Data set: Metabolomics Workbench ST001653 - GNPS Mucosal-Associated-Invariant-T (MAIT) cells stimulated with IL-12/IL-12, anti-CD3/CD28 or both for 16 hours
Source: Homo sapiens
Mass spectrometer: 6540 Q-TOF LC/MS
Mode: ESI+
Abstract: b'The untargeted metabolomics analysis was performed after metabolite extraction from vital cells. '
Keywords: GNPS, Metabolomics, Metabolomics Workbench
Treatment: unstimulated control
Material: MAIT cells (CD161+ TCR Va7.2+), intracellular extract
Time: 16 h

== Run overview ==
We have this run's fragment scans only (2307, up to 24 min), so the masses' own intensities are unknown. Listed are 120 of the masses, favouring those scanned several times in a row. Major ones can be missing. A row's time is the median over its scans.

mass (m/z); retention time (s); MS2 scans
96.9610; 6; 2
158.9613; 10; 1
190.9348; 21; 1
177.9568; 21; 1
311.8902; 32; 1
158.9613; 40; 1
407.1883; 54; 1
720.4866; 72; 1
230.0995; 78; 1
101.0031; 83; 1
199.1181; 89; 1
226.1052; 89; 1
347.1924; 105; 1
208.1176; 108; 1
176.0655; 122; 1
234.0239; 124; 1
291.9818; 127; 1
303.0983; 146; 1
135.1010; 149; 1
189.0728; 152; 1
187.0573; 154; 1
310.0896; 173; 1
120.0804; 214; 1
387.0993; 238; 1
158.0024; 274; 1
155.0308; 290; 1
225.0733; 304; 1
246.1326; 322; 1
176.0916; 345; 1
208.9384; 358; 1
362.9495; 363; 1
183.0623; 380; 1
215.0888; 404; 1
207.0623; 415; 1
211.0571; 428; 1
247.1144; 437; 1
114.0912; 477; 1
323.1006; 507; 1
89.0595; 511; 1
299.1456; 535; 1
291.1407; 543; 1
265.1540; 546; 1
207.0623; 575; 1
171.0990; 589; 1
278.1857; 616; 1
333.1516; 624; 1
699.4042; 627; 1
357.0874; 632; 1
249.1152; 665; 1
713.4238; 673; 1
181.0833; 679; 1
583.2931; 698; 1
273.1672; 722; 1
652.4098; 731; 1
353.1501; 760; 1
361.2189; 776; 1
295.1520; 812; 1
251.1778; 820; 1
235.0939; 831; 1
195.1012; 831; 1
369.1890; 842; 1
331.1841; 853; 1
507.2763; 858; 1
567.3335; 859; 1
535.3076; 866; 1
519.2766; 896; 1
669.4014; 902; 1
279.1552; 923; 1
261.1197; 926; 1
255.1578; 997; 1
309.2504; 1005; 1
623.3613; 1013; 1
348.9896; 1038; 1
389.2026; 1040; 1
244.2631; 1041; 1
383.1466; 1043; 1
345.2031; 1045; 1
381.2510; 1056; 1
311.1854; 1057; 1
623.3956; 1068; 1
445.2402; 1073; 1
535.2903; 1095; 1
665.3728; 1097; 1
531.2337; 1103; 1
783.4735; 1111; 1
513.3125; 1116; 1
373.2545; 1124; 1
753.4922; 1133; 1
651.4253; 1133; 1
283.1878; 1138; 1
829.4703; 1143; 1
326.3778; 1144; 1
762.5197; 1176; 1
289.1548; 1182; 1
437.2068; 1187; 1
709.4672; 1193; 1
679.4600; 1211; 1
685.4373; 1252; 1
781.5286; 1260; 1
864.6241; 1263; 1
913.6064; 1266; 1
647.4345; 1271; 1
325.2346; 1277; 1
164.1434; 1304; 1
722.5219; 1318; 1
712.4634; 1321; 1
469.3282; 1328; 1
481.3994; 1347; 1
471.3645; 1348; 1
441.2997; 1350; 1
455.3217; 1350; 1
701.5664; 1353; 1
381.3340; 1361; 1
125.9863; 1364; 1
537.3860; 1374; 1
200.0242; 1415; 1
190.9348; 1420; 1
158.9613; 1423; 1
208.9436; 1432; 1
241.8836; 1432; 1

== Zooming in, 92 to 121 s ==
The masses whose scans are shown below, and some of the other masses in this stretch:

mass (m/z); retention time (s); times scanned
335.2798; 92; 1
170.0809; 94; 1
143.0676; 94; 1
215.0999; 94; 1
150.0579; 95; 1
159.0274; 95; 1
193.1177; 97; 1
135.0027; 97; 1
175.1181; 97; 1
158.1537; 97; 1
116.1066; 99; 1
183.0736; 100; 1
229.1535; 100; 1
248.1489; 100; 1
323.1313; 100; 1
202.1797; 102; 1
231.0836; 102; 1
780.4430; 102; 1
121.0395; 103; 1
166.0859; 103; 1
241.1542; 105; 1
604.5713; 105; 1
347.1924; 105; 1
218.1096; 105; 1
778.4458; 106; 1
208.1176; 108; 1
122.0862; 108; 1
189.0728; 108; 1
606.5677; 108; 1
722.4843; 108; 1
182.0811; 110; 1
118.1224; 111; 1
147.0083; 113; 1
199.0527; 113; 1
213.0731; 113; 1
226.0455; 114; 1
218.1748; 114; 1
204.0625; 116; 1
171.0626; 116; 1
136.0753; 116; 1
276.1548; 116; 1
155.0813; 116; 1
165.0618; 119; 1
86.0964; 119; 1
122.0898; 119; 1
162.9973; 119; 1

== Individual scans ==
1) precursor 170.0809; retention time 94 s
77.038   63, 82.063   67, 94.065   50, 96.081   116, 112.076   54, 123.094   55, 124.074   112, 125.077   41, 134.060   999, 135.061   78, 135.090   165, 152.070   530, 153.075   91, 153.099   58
Likely formula C8H11NO3 ([M+H]+, ion C8H12NO3+). This scan alone may not settle the call. Confidence 0.93.
Peak assignments: 77.038 = C6H5+ loss of C2H7NO3; 94.065 = C6H8N+ loss of C2H4O3; 96.081 = C6H10N+ loss of C2H2O3; 112.076 = C6H10NO+ loss of C2H2O2; 134.060 = C8H8NO+ loss of 2 H2O; 152.070 = C8H10NO2+ loss of H2O
Candidates for C8H11NO3 [M+H]+, with the chance of each: pyridoxine, Cc1ncc(CO)c(CO)c1O (0.44); 5,6-bis(hydroxymethyl)-2-methylpyridin-3-ol, Cc1nc(CO)c(CO)cc1O (0.07); 2,5-bis(hydroxymethyl)-4-methylpyridin-3-ol, Cc1c(CO)cnc(CO)c1O (0.04); 3,5-bis(hydroxymethyl)-6-methyl-1H-pyridin-2-one, Cc1[nH]c(=O)c(CO)cc1CO (0.03); [4,5-bis(hydroxymethyl)-3-pyridinyl]methanol, OCc1cncc(CO)c1CO (0.03); none of these (0.39)

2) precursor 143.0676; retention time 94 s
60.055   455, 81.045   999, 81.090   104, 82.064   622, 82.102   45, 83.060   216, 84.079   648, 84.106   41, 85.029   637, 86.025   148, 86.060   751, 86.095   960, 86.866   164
Low-mass fragments fit 86.060 C4H8NO+, 85.029 C4H5O2+, 83.060 C4H7N2+, 81.045 C4H5N2+. Formula: undetermined. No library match.

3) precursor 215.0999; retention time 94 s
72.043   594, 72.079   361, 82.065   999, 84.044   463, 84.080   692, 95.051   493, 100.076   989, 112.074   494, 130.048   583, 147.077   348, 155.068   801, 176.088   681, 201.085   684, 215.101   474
Likely formula C7H16N2O4 ([M+Na]+, ion C7H16N2NaO4+). Confidence 0.92. Likely class: Carboxylic acids and derivatives. Another ion of the same compound would help confirm this.
Peak assignments: 82.065 = C5H8N+; 84.044 = C4H6NO+; 100.076 = C5H10NO+ loss of C2H6NNaO3; 112.074 = C4H11NNaO+ loss of C3H5NO3; 130.048 = C3H9NNaO3+ loss of C4H7NO; 155.068 = C6H12NaO3+ loss of CH4N2O; 201.085 = C6H14N2NaO4+ loss of CH2; 215.101 = precursor

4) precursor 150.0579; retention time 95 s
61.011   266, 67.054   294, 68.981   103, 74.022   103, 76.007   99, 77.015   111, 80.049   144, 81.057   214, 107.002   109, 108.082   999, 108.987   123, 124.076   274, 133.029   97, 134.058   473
Best ion formula, uncertain: C5H12NO2S+. This scan alone may not settle the call. Much of the strong signal is not assigned to this ion.

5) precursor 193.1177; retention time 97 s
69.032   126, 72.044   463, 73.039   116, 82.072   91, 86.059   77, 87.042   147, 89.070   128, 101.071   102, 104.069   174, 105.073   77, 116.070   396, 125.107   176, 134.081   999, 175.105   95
Elutes with scan 3, and together they fit one molecule, C7H16N2O4, as [M+Na]+ there and [M+H]+ here. The ion is then C7H17N2O4+.
Peak assignments: 72.044 = C3H6NO+ loss of C4H11NO3; 73.039 = C2H5N2O+ loss of C5H12O3; 86.059 = C4H8NO+ loss of C3H9NO3; 89.070 = C3H9N2O+ loss of C4H8O3; 101.071 = C4H9N2O+ loss of C3H8O3; 116.070 = C5H10NO2+ loss of C2H7NO2; 134.081 = C5H12NO3+ loss of C2H5NO
Candidates for C7H16N2O4 [M+H]+, with the chance of each: NC(=O)CCNC(CO)(CO)CO (0.29); none of these (0.71)

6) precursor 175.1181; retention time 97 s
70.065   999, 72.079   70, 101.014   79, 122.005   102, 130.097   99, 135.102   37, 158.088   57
[M+H]+ of C6H14N4O2, probably Arginine, NC(N)=NCCCC(N)C(=O)O. Confidence 0.81.
Peak assignments: 70.065 = C4H8N+ loss of C2H7N3O2; 130.097 = C5H12N3O+ loss of CH3NO
Candidates for C6H14N4O2 [M+H]+, with the chance of each: Arginine, NC(N)=NCCCC(N)C(=O)O (0.81); none of these (0.19)

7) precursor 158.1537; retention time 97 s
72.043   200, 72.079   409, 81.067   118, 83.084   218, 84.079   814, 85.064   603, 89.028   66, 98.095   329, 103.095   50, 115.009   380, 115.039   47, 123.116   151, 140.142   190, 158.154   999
Likely formula C9H19NO ([M+H]+, ion C9H20NO+).

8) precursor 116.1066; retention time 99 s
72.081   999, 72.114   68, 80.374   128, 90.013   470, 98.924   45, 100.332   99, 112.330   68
The ion is C6H14NO+. Confidence 1.00.
Peak assignments: 72.081 = C4H10N+ loss of C2H4O

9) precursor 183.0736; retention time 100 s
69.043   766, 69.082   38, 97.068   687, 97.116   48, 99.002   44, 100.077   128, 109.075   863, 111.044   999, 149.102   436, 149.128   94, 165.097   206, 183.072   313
Formula: undetermined. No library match.

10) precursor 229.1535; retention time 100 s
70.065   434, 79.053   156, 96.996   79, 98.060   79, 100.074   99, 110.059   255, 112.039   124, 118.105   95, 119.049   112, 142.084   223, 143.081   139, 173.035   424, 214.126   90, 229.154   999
The ion is C11H21N2O3+. This scan alone may not settle the call.

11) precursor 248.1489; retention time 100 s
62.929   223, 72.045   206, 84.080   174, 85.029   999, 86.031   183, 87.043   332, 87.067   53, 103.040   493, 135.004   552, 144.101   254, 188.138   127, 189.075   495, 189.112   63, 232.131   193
CAR 4:0;O, C11H21NO5, [M+H]+; acylcarnitine by its class-specific fragments. Only the carbons, unsaturation and extra oxygens of the chain are known.
Peak assignments: 72.045 = C3H6NO+ loss of C8H16O4; 84.080 = C5H10N+ loss of C6H12O5; 85.029 = C4H5O2+ loss of C7H17NO3; 144.101 = C7H14NO2+ loss of C4H8O3; 189.075 = C8H13O5+ loss of C3H9N; 189.112 = C9H17O4+ loss of C2H5NO

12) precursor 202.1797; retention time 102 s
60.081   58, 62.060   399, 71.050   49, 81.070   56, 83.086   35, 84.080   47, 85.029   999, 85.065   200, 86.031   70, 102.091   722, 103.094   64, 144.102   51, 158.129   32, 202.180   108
[M+H]+ of C11H23NO2; a weak lead is 4-Hydroxy-1-(2-hydroxyethyl)-2,2,6,6-tetramethylpiperidine, CC1(C)CC(O)CC(C)(C)N1CCO or something close to it. Confidence 0.61.
Peak assignments: 60.081 = C3H10N+ loss of C8H14O2; 62.060 = C2H8NO+ loss of C9H16O; 81.070 = C6H9+; 84.080 = C5H10N+ loss of C6H14O2; 85.029 = C4H5O2+; 85.065 = C5H9O+ loss of C6H15NO; 102.091 = C5H12NO+ loss of C6H12O; 144.102 = C7H14NO2+ loss of C4H10; 202.180 = precursor
Candidates for C11H23NO2 [M+H]+, with the chance of each: 4-Hydroxy-1-(2-hydroxyethyl)-2,2,6,6-tetramethylpiperidine, CC1(C)CC(O)CC(C)(C)N1CCO (0.37); 1-(2-hydroxyethyl)-2,2,5,5-tetramethylpiperidin-4-ol, CC1(C)CN(CCO)C(C)(C)CC1O (0.09); 1-hydroxy-2,2,6-trimethyl-6-propylpiperidin-4-ol, CCCC1(C)CC(O)CC(C)(C)N1O (0.04); 1-(2-hydroxyethyl)-2,2,5,6-tetramethylpiperidin-4-ol, CC1C(O)CC(C)(C)N(CCO)C1C (0.03); 1-(2-hydroxyethyl)-2,2,6,6-tetramethylpiperidin-3-ol, CC1(C)CCC(O)C(C)(C)N1CCO (0.03); none of these (0.44)

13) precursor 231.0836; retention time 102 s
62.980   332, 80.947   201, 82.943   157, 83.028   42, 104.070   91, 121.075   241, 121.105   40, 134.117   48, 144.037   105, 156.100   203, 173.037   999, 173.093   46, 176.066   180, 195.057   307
Low-mass fragments fit 121.075 C7H9N2+. Formula: undetermined. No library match.

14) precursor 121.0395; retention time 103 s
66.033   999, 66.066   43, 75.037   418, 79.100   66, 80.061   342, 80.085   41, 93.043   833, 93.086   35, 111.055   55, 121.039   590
Likely formula C6H4N2O ([M+H]+, ion C6H5N2O+).

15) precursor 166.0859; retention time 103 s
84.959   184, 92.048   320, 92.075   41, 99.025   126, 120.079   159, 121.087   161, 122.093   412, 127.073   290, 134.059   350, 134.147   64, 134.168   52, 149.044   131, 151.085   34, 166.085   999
Best ion formula, uncertain: C9H12NO2+.

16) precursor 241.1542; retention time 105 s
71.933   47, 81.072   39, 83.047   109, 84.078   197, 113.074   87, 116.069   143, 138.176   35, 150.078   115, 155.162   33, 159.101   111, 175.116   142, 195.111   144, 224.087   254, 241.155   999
Best ion formula, uncertain: C12H21N2O3+. This scan alone may not settle the call.

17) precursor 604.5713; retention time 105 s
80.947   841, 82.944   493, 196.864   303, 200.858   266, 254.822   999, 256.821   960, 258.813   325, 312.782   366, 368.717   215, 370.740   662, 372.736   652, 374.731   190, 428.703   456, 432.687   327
Reads as inorganic or metal-containing ion. Confidence 0.80.

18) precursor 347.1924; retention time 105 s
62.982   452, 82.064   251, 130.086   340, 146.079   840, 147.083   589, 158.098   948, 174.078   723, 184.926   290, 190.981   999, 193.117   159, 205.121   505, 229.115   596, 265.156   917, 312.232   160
Low-mass fragments fit 130.086 C6H12NO2+, 82.064 C5H8N+. Formula: undetermined. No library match.

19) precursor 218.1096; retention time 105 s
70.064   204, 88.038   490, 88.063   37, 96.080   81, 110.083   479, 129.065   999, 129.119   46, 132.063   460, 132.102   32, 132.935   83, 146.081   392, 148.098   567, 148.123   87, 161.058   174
Formula: undetermined. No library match.

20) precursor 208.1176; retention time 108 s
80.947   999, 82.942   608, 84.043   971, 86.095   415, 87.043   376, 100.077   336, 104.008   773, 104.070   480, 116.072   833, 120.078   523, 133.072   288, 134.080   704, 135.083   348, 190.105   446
Likely formula C8H17NO5 ([M+H]+, ion C8H18NO5+).

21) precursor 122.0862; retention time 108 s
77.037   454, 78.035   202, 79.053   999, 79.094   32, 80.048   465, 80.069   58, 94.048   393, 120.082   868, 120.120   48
Low-mass fragments fit 78.035 C5H4N+. Formula: undetermined. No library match.

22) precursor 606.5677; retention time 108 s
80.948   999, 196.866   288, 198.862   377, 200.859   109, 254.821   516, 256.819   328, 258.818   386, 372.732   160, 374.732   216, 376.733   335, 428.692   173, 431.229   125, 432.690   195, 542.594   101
Reads as inorganic or metal-containing ion. Confidence 0.80.

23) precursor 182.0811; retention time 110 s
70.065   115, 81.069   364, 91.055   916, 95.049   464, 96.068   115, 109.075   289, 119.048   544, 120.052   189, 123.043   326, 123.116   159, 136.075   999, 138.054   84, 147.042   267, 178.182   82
[M+H]+ of C9H11NO3, probably Tyrosine, NC(Cc1ccc(O)cc1)C(=O)O. Confidence 0.85. Likely class: Carboxylic acids and derivatives. This scan alone may not settle the call.
Peak assignments: 70.065 = C4H8N+ loss of C5H4O3; 81.069 = C6H9+ loss of C3H3NO3; 91.055 = C7H7+ benzyl/tropylium; 95.049 = C6H7O+ (*c1ccc(O)cc1); 119.048 = C8H7O+ loss of CH5NO2; 136.075 = C8H10NO+ tyrosine immonium; 138.054 = C7H8NO2+ loss of C2H4O
Candidates for C9H11NO3 [M+H]+, with the chance of each: Tyrosine, NC(Cc1ccc(O)cc1)C(=O)O (0.85); none of these (0.15)

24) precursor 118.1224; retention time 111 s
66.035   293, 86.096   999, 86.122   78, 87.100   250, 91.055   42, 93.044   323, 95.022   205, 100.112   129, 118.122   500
Likely formula C6H15NO ([M+H]+, ion C6H16NO+). Confidence 0.96.
Peak assignments: 86.096 = C5H12N+ loss of CH4O; 100.112 = C6H14N+ loss of H2O; 118.122 = precursor

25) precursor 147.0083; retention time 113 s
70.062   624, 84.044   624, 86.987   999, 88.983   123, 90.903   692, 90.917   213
Tentatively Ethyl methanesulfonate, CCOS(C)(=O)=O (C3H8O3S, [M+Na]+). Much of the strong signal is not assigned to this ion.

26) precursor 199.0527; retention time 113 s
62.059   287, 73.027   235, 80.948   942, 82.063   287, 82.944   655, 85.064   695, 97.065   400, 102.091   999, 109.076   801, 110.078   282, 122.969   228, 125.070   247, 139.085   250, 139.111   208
Low-mass fragments fit 109.076 C6H9N2+, 97.065 C6H9O+, 73.027 C3H5O2+. Formula: undetermined. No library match.

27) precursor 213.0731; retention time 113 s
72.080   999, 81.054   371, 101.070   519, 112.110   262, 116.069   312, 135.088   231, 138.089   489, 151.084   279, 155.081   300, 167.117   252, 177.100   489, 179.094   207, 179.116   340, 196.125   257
Best ion formula, uncertain: C8H14NaO5+. Another ion of the same compound would help confirm this. Much of the strong signal is not assigned to this ion.

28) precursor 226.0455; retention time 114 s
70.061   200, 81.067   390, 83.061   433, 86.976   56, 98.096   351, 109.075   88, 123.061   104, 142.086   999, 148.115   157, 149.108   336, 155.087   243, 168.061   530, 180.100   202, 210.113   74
Comes out with scan 23, and together they fit one molecule, C9H11NO3, as [M+H]+ there and [M+2Na-H]+ here. From this scan alone: Low-mass fragments fit 83.061 C4H7N2+. Formula: undetermined. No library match.

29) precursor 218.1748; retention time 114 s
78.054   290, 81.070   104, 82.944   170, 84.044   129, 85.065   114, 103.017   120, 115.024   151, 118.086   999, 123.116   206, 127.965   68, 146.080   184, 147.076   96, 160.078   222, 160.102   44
Likely formula C11H23NO3 ([M+H]+, ion C11H24NO3+). Confidence 0.75.
Peak assignments: 78.054 = C2H8NO2+ loss of C9H16O; 81.070 = C6H9+; 84.044 = C4H6NO+; 85.065 = C5H9O+ loss of C6H15NO2; 118.086 = C5H12NO2+ loss of C6H12O; 123.116 = C9H15+; 146.080 = C6H12NO3+ loss of C5H12
Candidates for C11H23NO3 [M+H]+, with the chance of each: 1-(2-hydroperoxyethyl)-2,2,6,6-tetramethylpiperidin-4-ol, CC1(C)CC(O)CC(C)(C)N1CCOO (0.11); none of these (0.89)

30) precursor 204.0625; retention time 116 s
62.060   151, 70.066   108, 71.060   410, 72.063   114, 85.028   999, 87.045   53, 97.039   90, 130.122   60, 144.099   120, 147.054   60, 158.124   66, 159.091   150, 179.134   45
Best ion formula, uncertain: C9H11NNaO3+. Another ion of the same compound would help confirm this. Confidence 0.81.
Peak assignments: 62.060 = C2H8NO+ loss of C7H3NaO2; 70.066 = C4H8N+ loss of C5H3NaO3; 85.028 = C4H5O2+ loss of C5H6NNaO; 87.045 = C4H7O2+ loss of C5H4NNaO

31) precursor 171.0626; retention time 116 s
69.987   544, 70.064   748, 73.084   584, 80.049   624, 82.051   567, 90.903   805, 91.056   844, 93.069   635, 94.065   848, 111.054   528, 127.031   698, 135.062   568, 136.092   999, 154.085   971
Low-mass fragments fit 111.054 C5H7N2O+, 94.065 C6H8N+, 93.069 C7H9+, 80.049 C5H6N+. Formula: undetermined. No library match.

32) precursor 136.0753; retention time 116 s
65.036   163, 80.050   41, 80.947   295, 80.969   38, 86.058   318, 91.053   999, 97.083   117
The ion is C8H10NO+.

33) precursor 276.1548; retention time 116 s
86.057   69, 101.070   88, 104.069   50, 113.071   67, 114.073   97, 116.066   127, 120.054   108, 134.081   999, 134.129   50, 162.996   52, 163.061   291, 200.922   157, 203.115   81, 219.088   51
Low-mass fragments fit 134.129 C5H16N3O+, 134.081 C5H12NO3+, 113.071 C5H9N2O+, 101.070 C4H9N2O+. Ranked ion formulas (unconfirmed): C11H22N3O5+ 0.15. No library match.

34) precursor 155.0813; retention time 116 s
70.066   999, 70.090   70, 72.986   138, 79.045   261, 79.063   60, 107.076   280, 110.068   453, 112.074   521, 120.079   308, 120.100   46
Likely formula C7H10N2O2 ([M+H]+, ion C7H11N2O2+). Much of the strong signal is not assigned to this ion.

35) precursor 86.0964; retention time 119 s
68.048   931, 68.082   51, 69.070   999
The ion is C5H12N+. Confidence 1.00.
Peak assignments: 69.070 = C5H9+ loss of NH3

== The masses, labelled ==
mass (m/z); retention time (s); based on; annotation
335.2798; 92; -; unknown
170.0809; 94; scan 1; probably C8H11NO3 [M+H]+
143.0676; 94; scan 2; unknown
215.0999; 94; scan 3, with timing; probably [M+Na]+ of the molecule that gives 193.1177 (C7H16N2O4)
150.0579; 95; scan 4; tentatively C5H12NO2S+ (the spectrum may be mixed)
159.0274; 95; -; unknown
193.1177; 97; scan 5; probably C7H16N2O4 [M+H]+
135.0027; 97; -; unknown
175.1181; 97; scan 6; likely Arginine, C6H14N4O2 [M+H]+
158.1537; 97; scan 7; probably C9H19NO [M+H]+
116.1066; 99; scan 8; C6H14NO+
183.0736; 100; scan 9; unknown
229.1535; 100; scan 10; probably C11H21N2O3+
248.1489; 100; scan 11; CAR 4:0;O, C11H21NO5 [M+H]+
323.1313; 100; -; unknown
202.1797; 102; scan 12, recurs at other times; tentatively 4-Hydroxy-1-(2-hydroxyethyl)-2,2,6,6-tetramethylpiperidine or an isomer, C11H23NO2 [M+H]+, usually a lab contaminant (perhaps background, or a peak's tail)
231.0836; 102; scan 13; unknown
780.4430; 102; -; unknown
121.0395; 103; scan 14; probably C6H4N2O [M+H]+
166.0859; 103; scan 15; tentatively C9H12NO2+
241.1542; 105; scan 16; tentatively C12H21N2O3+
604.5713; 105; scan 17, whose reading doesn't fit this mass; unknown
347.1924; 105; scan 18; unknown
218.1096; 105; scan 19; unknown
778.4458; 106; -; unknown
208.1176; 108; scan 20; probably C8H17NO5 [M+H]+
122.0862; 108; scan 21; unknown
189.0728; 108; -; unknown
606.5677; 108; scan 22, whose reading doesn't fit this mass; unknown
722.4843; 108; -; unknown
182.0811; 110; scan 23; likely Tyrosine, C9H11NO3 [M+H]+
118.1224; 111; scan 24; probably C6H15NO [M+H]+
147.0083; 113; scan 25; tentatively Ethyl methanesulfonate, C3H8O3S [M+Na]+ (the spectrum may be mixed)
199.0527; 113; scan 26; unknown
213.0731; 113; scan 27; tentatively C8H14NaO5+ (the spectrum may be mixed)
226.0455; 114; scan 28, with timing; probably [M+2Na-H]+ of the molecule that gives 182.0811 (likely Tyrosine)
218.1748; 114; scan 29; probably C11H23NO3 [M+H]+
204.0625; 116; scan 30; tentatively C9H11NNaO3+
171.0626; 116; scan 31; unknown
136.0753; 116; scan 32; probably C8H10NO+
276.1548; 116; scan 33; unknown
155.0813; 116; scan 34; probably C7H10N2O2 [M+H]+ (the spectrum may be mixed)
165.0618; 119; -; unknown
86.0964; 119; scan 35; C5H12N+
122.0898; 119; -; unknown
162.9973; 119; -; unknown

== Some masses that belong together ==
- At 97 s, 2 masses probably come from one molecule, C7H16N2O4: 193.1177 [M+H]+ and 215.0999 [M+Na]+.
- At 110 s, 2 masses probably come from one molecule, likely Tyrosine (C9H11NO3): 182.0811 [M+H]+ and 226.0455 [M+2Na-H]+.